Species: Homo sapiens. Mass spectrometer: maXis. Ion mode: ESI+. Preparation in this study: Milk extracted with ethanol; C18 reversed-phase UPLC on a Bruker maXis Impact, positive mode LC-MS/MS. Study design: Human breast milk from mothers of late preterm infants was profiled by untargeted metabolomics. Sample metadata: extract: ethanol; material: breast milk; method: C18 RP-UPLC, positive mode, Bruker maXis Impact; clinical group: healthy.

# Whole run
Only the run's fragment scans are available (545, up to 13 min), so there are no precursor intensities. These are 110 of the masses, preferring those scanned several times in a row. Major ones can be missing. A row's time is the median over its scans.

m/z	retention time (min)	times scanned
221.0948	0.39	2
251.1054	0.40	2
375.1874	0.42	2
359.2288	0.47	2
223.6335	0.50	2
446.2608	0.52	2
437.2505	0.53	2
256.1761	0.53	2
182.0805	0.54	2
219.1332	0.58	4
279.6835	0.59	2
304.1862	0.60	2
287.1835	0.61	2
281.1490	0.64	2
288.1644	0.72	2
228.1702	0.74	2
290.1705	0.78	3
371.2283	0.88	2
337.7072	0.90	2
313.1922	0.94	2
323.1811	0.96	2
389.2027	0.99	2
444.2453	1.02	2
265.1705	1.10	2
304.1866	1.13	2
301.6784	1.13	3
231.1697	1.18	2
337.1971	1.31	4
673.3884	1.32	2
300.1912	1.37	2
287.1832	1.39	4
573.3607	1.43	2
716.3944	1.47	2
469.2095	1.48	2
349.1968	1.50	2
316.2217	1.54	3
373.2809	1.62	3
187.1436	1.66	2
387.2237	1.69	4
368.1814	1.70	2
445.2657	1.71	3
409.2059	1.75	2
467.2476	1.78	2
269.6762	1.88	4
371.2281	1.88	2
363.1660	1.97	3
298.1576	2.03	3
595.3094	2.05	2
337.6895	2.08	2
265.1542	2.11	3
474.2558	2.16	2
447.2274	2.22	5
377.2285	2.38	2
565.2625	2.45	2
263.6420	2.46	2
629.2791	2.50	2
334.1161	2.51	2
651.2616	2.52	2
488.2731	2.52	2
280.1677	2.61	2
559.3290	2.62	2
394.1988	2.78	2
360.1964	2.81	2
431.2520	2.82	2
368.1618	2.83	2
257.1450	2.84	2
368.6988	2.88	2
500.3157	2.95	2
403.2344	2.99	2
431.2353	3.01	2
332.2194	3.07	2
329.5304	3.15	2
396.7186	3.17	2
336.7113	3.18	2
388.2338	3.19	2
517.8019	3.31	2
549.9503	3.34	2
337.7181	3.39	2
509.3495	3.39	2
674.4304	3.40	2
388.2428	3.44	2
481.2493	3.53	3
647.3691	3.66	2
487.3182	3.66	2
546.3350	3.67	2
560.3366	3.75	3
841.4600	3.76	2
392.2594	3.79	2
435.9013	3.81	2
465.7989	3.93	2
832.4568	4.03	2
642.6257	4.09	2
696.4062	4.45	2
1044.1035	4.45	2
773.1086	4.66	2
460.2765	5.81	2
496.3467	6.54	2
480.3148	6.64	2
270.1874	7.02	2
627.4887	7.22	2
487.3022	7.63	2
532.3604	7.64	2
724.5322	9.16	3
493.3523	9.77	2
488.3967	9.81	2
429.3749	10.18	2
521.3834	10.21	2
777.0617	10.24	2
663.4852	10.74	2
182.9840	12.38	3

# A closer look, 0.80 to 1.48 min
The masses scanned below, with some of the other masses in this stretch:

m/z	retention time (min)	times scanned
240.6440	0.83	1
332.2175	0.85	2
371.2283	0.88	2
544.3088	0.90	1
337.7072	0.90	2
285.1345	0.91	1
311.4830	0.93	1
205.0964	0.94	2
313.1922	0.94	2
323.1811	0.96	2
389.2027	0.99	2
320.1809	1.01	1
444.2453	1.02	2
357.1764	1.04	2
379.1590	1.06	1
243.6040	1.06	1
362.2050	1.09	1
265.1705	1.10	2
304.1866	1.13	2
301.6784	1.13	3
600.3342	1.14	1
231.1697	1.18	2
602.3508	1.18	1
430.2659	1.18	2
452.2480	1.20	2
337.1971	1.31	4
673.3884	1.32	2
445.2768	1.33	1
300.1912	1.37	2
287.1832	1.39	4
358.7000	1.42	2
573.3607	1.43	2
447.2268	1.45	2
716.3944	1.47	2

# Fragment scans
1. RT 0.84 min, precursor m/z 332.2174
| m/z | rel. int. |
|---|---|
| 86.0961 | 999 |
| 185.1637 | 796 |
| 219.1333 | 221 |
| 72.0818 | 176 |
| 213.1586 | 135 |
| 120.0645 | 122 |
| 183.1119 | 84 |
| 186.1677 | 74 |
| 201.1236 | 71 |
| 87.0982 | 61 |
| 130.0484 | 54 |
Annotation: Likely formula C15H29N3O5 ([M+H]+, ion C15H30N3O5+). Confidence 0.95.
Assigned peaks:
- 86.0961 C5H12N+
- 120.0645 C4H10NO3+
- 130.0484 C5H8NO3+
- 183.1119 C9H15N2O2+
- 185.1637 C10H21N2O+
- 201.1236 C9H17N2O3+
- 213.1586 C11H21N2O2+
- 219.1333 C9H19N2O4+
Ranked candidates for C15H29N3O5 [M+H]+:
- Leu-Val-Thr, CC(C)CC(N)C(=O)NC(C(=O)NC(C(=O)O)C(C)O)C(C)C (9%)
- Val-Leu-Thr, CC(C)CC(NC(=O)C(N)C(C)C)C(=O)NC(C(=O)O)C(C)O (5%)
- Ile-Val-Thr, CCC(C)C(N)C(=O)NC(C(=O)NC(C(=O)O)C(C)O)C(C)C (4%)
- other (82%)

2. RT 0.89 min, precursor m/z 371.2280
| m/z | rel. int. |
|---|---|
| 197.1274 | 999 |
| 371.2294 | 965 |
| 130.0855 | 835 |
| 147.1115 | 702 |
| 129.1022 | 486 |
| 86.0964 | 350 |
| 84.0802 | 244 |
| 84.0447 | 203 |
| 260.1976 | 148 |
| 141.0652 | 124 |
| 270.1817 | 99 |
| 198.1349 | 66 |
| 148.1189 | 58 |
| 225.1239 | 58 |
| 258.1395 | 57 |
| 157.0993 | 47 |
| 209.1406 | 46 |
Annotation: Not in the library, but it fragments like PyroGlu-Pro-Lys (NCCCCC(NC(=O)C1CCCN1C(=O)C1CCC(=O)N1)C(=O)O) offset by +16.0313 = +CH4. So [M+H]+ of C17H30N4O5. The formula is firmer than the structure.
Assigned peaks:
- 84.0447 C4H6NO+
- 84.0802 C5H10N+
- 86.0964 C5H12N+
- 130.0855 C6H12NO2+
- 147.1115 C6H15N2O2+
- 197.1274 C10H17N2O2+
- 371.2294 C17H31N4O5+ (precursor)

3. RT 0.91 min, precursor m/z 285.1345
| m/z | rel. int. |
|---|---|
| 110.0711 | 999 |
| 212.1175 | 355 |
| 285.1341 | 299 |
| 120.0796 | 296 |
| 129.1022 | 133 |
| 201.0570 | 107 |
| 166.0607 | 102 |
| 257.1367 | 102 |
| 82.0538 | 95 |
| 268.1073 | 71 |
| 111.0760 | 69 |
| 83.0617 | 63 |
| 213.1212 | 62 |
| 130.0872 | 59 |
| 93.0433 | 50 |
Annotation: Tentatively CYCLO(-HIS-PHE), O=C1NC(Cc2cnc[nH]2)C(=O)NC1Cc1ccccc1 or a related isomer (C15H16N4O2, [M+H]+). Confidence 0.70. Likely class: Carboxylic acids and derivatives.
Assigned peaks:
- 93.0433 C5H5N2+
- 110.0711 C5H8N3+
- 120.0796 C8H10N+
- 166.0607 C7H8N3O2+
- 212.1175 C13H14N3+
- 257.1367 C14H17N4O+
- 268.1073 C15H14N3O2+
- 285.1341 C15H17N4O2+ (precursor)

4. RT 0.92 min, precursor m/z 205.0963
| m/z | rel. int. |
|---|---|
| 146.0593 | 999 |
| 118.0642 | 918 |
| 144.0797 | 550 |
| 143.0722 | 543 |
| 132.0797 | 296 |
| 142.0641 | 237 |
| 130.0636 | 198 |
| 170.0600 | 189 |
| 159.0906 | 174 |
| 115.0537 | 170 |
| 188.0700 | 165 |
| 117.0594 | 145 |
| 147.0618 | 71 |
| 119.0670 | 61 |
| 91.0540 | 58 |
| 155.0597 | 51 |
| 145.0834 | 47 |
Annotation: [M+H]+, C11H12N2O2, NC(Cc1c[nH]c2ccccc12)C(=O)O, Tryptophan [level 2].
Assigned peaks:
- 91.0540 C7H7+
- 115.0537 C9H7+
- 118.0642 C8H8N+ from *c1c[nH]c2ccccc12
- 130.0636 C9H8N+ indolylmethyl (quinolinium)
- 132.0797 C9H10N+ from *Cc1c[nH]c2ccccc12
- 142.0641 C10H8N+
- 143.0722 C10H9N+•
- 144.0797 C10H10N+
- 146.0593 C9H8NO+
- 159.0906 C10H11N2+ tryptophan immonium
- 170.0600 C11H8NO+
- 188.0700 C11H10NO2+

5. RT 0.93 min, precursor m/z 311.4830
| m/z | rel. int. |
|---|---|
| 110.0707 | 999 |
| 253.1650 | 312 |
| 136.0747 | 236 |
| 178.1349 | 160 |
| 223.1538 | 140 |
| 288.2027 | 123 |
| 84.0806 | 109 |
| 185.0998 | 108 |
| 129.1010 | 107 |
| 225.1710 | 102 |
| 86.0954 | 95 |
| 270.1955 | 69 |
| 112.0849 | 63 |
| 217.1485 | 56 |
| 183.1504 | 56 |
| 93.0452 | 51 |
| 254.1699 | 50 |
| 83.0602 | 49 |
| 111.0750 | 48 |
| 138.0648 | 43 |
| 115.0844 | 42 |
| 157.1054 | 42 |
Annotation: Low-mass fragments fit 86.0954 C5H12N+, 84.0806 C5H10N+.

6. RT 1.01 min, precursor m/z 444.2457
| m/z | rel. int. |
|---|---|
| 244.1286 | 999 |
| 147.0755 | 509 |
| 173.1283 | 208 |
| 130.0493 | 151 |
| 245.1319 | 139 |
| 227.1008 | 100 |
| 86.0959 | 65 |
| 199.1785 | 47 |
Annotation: Likely formula C19H33N5O7 ([M+H]+, ion C19H34N5O7+). Confidence 1.00.
Assigned peaks:
- 86.0959 C5H12N+
- 130.0493 C5H8NO3+
- 147.0755 C5H11N2O3+
- 173.1283 C8H17N2O2+
- 199.1785 C11H23N2O+
- 227.1008 C10H15N2O4+
- 244.1286 C10H18N3O4+
Ranked candidates for C19H33N5O7 [M+H]+:
- CCC(C)C(NC(=O)C(N)CO)C(=O)N1CCCC1C(=O)NC(CCC(N)=O)C(=O)O (in silico) (13%)
- CC(C)CC(NC(=O)C(N)CO)C(=O)N1CCCC1C(=O)NC(CCC(N)=O)C(=O)O (in silico) (6%)
- other (81%)

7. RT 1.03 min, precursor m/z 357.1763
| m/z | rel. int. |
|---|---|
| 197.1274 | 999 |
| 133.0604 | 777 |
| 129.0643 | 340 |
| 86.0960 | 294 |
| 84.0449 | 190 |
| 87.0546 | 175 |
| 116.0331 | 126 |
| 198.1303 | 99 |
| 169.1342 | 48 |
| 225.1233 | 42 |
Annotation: Likely formula C15H24N4O6 ([M+H]+, ion C15H25N4O6+). Confidence 0.98.
Assigned peaks:
- 84.0449 C4H6NO+
- 86.0960 C5H12N+
- 87.0546 C3H7N2O+
- 116.0331 C4H6NO3+
- 129.0643 C5H9N2O2+
- 133.0604 C4H9N2O3+
- 197.1274 C10H17N2O2+
- 225.1233 C11H17N2O3+
Ranked candidates for C15H24N4O6 [M+H]+:
- CCC(C)C(NC(=O)C1CCC(=O)N1)C(=O)NC(CC(N)=O)C(=O)O (in silico) (16%)
- CC(C)CC(NC(=O)C1CCC(=O)N1)C(=O)NC(CC(N)=O)C(=O)O (in silico) (4%)
- other (80%)

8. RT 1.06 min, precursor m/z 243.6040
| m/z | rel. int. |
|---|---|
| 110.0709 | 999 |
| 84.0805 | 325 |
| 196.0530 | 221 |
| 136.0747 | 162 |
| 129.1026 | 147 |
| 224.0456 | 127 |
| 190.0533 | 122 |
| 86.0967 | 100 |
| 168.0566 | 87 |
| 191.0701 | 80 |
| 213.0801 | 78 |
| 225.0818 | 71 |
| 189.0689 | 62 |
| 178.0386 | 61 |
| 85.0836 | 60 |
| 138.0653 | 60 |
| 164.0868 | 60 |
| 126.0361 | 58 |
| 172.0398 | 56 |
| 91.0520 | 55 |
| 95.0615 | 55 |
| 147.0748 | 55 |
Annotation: Not annotated.

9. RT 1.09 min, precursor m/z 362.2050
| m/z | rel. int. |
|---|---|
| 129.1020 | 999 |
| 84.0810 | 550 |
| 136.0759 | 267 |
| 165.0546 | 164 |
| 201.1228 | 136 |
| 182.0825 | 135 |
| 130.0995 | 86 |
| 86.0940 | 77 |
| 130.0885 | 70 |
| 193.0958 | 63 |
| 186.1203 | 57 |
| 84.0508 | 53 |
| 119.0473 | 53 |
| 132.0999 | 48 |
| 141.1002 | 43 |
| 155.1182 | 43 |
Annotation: Low-mass fragments fit 136.0759 C8H10NO+, 84.0810 C5H10N+. Often a marker: 136.0759 (tyrosine immonium), 84.0810 (lysine or pipecolate immonium); isomers are possible.

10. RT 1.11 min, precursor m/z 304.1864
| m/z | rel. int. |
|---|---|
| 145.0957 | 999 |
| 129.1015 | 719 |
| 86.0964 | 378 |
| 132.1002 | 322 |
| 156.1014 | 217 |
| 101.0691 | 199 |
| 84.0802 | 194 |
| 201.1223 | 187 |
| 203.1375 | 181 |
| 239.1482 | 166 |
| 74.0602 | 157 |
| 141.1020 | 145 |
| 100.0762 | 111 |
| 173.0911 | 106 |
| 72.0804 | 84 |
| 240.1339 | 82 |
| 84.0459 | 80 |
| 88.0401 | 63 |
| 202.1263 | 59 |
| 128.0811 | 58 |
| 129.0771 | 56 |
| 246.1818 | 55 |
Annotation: Likely formula C13H25N3O5 ([M+H]+, ion C13H26N3O5+). Confidence 0.99.
Assigned peaks:
- 72.0804 C4H10N+
- 74.0602 C3H8NO+
- 84.0802 C5H10N+
- 86.0964 C5H12N+
- 100.0762 C5H10NO+
- 128.0811 C5H10N3O+
- 132.1002 C6H14NO2+
- 141.1020 C7H13N2O+
- 145.0957 C6H13N2O2+
- 156.1014 C8H14NO2+
- 173.0911 C7H13N2O3+
- 201.1223 C9H17N2O3+
- 203.1375 C9H19N2O3+
- 240.1339 C11H18N3O3+
Ranked candidates for C13H25N3O5 [M+H]+:
- Thr-Ala-Ile, CCC(C)C(NC(=O)C(C)NC(=O)C(N)C(C)O)C(=O)O (10%)
- Thr-Ala-Leu, CC(C)CC(NC(=O)C(C)NC(=O)C(N)C(C)O)C(=O)O (6%)
- other (84%)

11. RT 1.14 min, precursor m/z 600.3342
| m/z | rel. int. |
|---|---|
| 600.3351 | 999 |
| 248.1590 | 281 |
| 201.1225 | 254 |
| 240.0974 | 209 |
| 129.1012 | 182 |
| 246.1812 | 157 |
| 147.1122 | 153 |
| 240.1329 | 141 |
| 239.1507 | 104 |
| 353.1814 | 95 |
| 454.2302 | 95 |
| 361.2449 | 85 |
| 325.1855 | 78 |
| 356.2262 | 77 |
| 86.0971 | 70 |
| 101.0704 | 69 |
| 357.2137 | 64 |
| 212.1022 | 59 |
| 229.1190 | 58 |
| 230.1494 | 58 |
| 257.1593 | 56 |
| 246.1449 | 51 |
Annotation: Ion formula probably C26H46N7O9+. Confidence 0.56.
Assigned peaks:
- 86.0971 C5H12N+
- 101.0704 C4H9N2O+
- 147.1122 C6H15N2O2+
- 201.1225 C9H17N2O3+
- 212.1022 C9H14N3O3+
- 229.1190 C11H13N6+
- 230.1494 C10H20N3O3+
- 240.1329 C11H18N3O3+
- 257.1593 C11H21N4O3+
- 353.1814 C16H25N4O5+
- 600.3351 C26H46N7O9+ (precursor)

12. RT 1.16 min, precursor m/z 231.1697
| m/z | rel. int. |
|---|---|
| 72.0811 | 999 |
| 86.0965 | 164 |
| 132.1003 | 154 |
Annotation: Likely formula C11H22N2O3 ([M+H]+, ion C11H23N2O3+). Confidence 0.99.
Assigned peaks:
- 72.0811 C4H10N+
- 86.0965 C5H12N+
- 132.1003 C6H14NO2+
Ranked candidates for C11H22N2O3 [M+H]+:
- Valylleucine, CC(C)CC(NC(=O)C(N)C(C)C)C(=O)O (8%)
- ValylIsoleucine, CCC(C)C(NC(=O)C(N)C(C)C)C(=O)O (5%)
- other (87%)

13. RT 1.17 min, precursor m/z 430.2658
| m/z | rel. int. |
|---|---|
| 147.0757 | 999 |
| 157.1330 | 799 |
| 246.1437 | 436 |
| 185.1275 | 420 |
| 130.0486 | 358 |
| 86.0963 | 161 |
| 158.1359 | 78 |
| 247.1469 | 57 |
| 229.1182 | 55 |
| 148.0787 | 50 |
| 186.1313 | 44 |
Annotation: Likely formula C19H35N5O6 ([M+H]+, ion C19H36N5O6+). Confidence 1.00. Likely class: Polypeptides.
Assigned peaks:
- 86.0963 C5H12N+
- 130.0486 C5H8NO3+
- 147.0757 C5H11N2O3+
- 157.1330 C8H17N2O+
- 185.1275 C9H17N2O2+
- 229.1182 C10H17N2O4+
- 246.1437 C10H20N3O4+
Ranked candidates for C19H35N5O6 [M+H]+:
- CCC(C)C(NC(=O)C(C)N)C(=O)NC(C(=O)NC(CCC(N)=O)C(=O)O)C(C)C (in silico) (6%)
- CC(C)CC(NC(=O)C(C)N)C(=O)NC(C(=O)NC(CCC(N)=O)C(=O)O)C(C)C (in silico) (4%)
- other (90%)

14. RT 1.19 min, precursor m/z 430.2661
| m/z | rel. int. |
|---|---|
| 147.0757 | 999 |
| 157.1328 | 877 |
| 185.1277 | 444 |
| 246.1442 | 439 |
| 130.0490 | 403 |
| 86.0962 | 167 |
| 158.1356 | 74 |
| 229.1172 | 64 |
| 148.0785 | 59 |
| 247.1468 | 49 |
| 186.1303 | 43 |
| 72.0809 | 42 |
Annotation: Likely formula C19H35N5O6 ([M+H]+, ion C19H36N5O6+). Confidence 1.00. Likely class: Polypeptides.
Assigned peaks:
- 72.0809 C4H10N+
- 86.0962 C5H12N+
- 130.0490 C5H8NO3+
- 147.0757 C5H11N2O3+
- 157.1328 C8H17N2O+
- 185.1277 C9H17N2O2+
- 229.1172 C10H17N2O4+
- 246.1442 C10H20N3O4+
Ranked candidates for C19H35N5O6 [M+H]+:
- CCC(C)C(NC(=O)C(C)N)C(=O)NC(C(=O)NC(CCC(N)=O)C(=O)O)C(C)C (in silico) (6%)
- CC(C)CC(NC(=O)C(C)N)C(=O)NC(C(=O)NC(CCC(N)=O)C(=O)O)C(C)C (in silico) (4%)
- other (90%)

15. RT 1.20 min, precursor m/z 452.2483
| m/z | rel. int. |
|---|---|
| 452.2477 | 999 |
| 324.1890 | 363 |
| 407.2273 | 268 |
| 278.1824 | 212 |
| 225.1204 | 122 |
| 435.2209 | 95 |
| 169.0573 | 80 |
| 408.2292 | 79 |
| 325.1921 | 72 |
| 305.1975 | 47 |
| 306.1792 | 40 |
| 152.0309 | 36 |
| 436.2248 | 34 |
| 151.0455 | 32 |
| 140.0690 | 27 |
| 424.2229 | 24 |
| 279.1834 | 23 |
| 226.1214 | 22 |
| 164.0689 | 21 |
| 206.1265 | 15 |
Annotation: Appears at about the same time as scan 13, and together they fit one molecule, C19H35N5O6, as [M+H]+ there and [M+Na]+ here. So this ion is probably C19H35N5NaO6+.
Assigned peaks:
- 140.0690 C7H10NO2+
- 152.0309 C5H7NNaO3+
- 164.0689 C9H10NO2+
- 169.0573 C5H10N2NaO3+
- 225.1204 C9H18N2NaO3+
- 435.2209 C19H32N4NaO6+
- 452.2477 C19H35N5NaO6+ (precursor)

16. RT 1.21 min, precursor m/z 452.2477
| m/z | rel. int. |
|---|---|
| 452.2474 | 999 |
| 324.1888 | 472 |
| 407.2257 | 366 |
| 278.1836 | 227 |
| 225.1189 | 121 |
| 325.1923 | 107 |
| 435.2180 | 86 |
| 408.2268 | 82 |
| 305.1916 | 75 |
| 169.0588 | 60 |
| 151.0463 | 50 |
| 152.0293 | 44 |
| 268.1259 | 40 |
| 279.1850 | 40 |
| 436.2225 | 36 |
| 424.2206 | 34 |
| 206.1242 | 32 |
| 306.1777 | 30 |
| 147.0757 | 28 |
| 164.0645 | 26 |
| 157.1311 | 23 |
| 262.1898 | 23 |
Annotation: Appears at about the same time as scan 13, and together they fit one molecule, C19H35N5O6, as [M+H]+ there and [M+Na]+ here. That would make the ion C19H35N5NaO6+.
Assigned peaks:
- 147.0757 C5H11N2O3+
- 262.1898 C15H24N3O+
- 305.1916 C14H26N4NaO2+
- 407.2257 C18H32N4NaO5+
- 435.2180 C19H32N4NaO6+
- 452.2474 C19H35N5NaO6+ (precursor)

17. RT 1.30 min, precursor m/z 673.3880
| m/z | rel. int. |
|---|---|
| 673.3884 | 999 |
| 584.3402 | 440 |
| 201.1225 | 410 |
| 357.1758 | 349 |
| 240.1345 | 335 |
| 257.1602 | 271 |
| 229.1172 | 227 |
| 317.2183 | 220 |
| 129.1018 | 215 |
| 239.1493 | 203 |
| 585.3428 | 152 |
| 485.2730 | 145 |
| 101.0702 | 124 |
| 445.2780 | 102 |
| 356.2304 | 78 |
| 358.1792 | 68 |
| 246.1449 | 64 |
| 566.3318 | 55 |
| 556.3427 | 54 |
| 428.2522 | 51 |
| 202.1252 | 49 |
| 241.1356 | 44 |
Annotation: Likely formula C29H52N8O10 ([M+H]+, ion C29H53N8O10+). Confidence 0.99. Likely class: Carboxylic acids and derivatives.
Assigned peaks:
- 101.0702 C4H9N2O+
- 201.1225 C9H17N2O3+
- 257.1602 C11H21N4O3+
- 356.2304 C21H30N3O2+
- 556.3427 C25H46N7O7+
- 673.3884 C29H53N8O10+ (precursor)

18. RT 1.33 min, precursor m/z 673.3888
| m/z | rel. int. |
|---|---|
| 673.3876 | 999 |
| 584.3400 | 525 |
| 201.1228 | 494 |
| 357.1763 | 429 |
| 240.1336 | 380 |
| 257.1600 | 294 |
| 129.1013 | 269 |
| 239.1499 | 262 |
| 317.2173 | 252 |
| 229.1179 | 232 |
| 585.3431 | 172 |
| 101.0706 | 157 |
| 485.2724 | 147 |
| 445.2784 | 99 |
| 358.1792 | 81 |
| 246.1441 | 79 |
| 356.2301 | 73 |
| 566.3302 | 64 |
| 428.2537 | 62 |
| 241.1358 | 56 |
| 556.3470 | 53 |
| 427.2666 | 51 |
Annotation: Likely formula C29H52N8O10 ([M+H]+, ion C29H53N8O10+). Confidence 0.99. Likely class: Carboxylic acids and derivatives.
Assigned peaks:
- 101.0706 C4H9N2O+
- 201.1228 C9H17N2O3+
- 239.1499 C11H19N4O2+
- 240.1336 C11H18N3O3+
- 257.1600 C11H21N4O3+
- 356.2301 C21H30N3O2+
- 566.3302 C26H44N7O7+
- 673.3876 C29H53N8O10+ (precursor)

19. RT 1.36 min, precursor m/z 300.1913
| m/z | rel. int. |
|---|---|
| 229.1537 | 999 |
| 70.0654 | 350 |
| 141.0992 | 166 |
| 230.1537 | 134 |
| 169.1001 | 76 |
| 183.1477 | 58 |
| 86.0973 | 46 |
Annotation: Likely formula C14H25N3O4 ([M+H]+, ion C14H26N3O4+). Confidence 0.98.
Assigned peaks:
- 70.0654 C4H8N+
- 169.1001 C13H13+
- 183.1477 C10H19N2O+
- 229.1537 C11H21N2O3+
Ranked candidates for C14H25N3O4 [M+H]+:
- Ala-Pro-Ile, CCC(C)C(NC(=O)C1CCCN1C(=O)C(C)N)C(=O)O (48%)
- Ala-Pro-Leu, CC(C)CC(NC(=O)C1CCCN1C(=O)C(C)N)C(=O)O (12%)
- other (40%)

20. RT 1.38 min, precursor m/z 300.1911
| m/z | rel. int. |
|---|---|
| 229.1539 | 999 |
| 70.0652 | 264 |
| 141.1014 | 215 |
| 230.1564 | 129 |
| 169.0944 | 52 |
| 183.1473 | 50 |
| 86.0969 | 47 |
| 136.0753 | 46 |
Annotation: Likely formula C14H25N3O4 ([M+H]+, ion C14H26N3O4+). Confidence 0.97.
Assigned peaks:
- 70.0652 C4H8N+
- 86.0969 C5H12N+
- 136.0753 C8H10NO+
- 141.1014 C7H13N2O+
- 183.1473 C10H19N2O+
- 229.1539 C11H21N2O3+
Ranked candidates for C14H25N3O4 [M+H]+:
- Ala-Pro-Ile, CCC(C)C(NC(=O)C1CCCN1C(=O)C(C)N)C(=O)O (48%)
- Ala-Pro-Leu, CC(C)CC(NC(=O)C1CCCN1C(=O)C(C)N)C(=O)O (12%)
- other (40%)

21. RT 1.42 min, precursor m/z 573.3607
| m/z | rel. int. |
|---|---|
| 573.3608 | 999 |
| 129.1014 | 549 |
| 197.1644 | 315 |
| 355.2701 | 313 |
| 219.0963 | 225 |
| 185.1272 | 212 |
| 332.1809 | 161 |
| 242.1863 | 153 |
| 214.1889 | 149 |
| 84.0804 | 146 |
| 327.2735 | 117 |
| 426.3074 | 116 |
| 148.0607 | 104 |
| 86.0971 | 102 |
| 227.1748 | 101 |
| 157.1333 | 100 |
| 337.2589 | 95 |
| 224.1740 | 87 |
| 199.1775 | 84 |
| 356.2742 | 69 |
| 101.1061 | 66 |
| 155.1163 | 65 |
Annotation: Likely formula C26H48N6O8 ([M+H]+, ion C26H49N6O8+). Confidence 1.00.
Assigned peaks:
- 84.0804 C5H10N+
- 86.0971 C5H12N+
- 101.1061 C5H13N2+
- 155.1163 C8H15N2O+
- 157.1333 C8H17N2O+
- 185.1272 C9H17N2O2+
- 197.1644 C11H21N2O+
- 224.1740 C12H22N3O+
- 227.1748 C12H23N2O2+
- 327.2735 C17H35N4O2+
- 332.1809 C14H26N3O6+
- 573.3608 C26H49N6O8+ (precursor)

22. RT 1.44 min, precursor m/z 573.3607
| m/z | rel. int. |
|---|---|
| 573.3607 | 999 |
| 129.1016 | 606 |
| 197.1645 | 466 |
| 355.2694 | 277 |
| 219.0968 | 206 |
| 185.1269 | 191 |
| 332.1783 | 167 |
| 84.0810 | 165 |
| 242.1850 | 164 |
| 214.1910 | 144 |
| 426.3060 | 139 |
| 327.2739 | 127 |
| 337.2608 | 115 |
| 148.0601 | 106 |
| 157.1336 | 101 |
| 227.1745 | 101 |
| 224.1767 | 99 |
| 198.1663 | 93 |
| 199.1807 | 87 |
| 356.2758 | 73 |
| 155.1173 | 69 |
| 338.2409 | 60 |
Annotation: Likely formula C26H48N6O8 ([M+H]+, ion C26H49N6O8+). Confidence 1.00.
Assigned peaks:
- 84.0810 C5H10N+
- 155.1173 C8H15N2O+
- 157.1336 C8H17N2O+
- 185.1269 C9H17N2O2+
- 197.1645 C11H21N2O+
- 199.1807 C11H23N2O+
- 214.1910 C11H24N3O+
- 227.1745 C12H23N2O2+
- 242.1850 C12H24N3O2+
- 327.2739 C17H35N4O2+
- 337.2608 C23H33N2+
- 338.2409 C18H32N3O3+
- 355.2694 C18H35N4O3+
- 573.3607 C26H49N6O8+ (precursor)

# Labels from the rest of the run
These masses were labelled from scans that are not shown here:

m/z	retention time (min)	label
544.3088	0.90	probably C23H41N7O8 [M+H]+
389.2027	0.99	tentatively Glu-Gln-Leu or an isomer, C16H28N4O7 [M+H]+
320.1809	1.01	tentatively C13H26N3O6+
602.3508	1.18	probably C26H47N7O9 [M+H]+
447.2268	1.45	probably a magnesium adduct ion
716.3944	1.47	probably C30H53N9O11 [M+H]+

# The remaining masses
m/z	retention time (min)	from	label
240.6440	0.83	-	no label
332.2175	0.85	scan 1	probably C15H29N3O5 [M+H]+
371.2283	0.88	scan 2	probably C17H30N4O5 [M+H]+
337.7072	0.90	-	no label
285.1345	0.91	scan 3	tentatively CYCLO(-HIS-PHE) or an isomer, C15H16N4O2 [M+H]+
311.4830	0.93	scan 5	no label
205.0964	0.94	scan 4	putatively Tryptophan, C11H12N2O2 [M+H]+
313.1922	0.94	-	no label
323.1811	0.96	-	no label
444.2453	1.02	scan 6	probably C19H33N5O7 [M+H]+
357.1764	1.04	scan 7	probably C15H24N4O6 [M+H]+
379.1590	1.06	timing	probably [M+Na]+ of the molecule that gives 357.1764 (C15H24N4O6)
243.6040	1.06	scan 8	no label
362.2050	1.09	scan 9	no label
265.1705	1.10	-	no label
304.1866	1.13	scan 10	probably C13H25N3O5 [M+H]+
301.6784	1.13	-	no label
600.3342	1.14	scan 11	tentatively C26H46N7O9+
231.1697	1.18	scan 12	probably C11H22N2O3 [M+H]+
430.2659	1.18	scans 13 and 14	probably C19H35N5O6 [M+H]+
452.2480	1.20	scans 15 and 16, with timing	probably [M+Na]+ of the molecule that gives 430.2659 (C19H35N5O6)
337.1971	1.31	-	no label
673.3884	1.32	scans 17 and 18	probably C29H52N8O10 [M+H]+
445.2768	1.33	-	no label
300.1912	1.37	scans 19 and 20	probably C14H25N3O4 [M+H]+
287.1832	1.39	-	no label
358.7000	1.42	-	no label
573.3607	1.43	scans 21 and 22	probably C26H48N6O8 [M+H]+

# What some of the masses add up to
- At 1.04 min, 2 masses probably come from one molecule, C15H24N4O6: 357.1764 [M+H]+ and 379.1590 [M+Na]+.
- At 1.18 min, 2 masses probably come from one molecule, C19H35N5O6: 430.2659 [M+H]+ and 452.2480 [M+Na]+.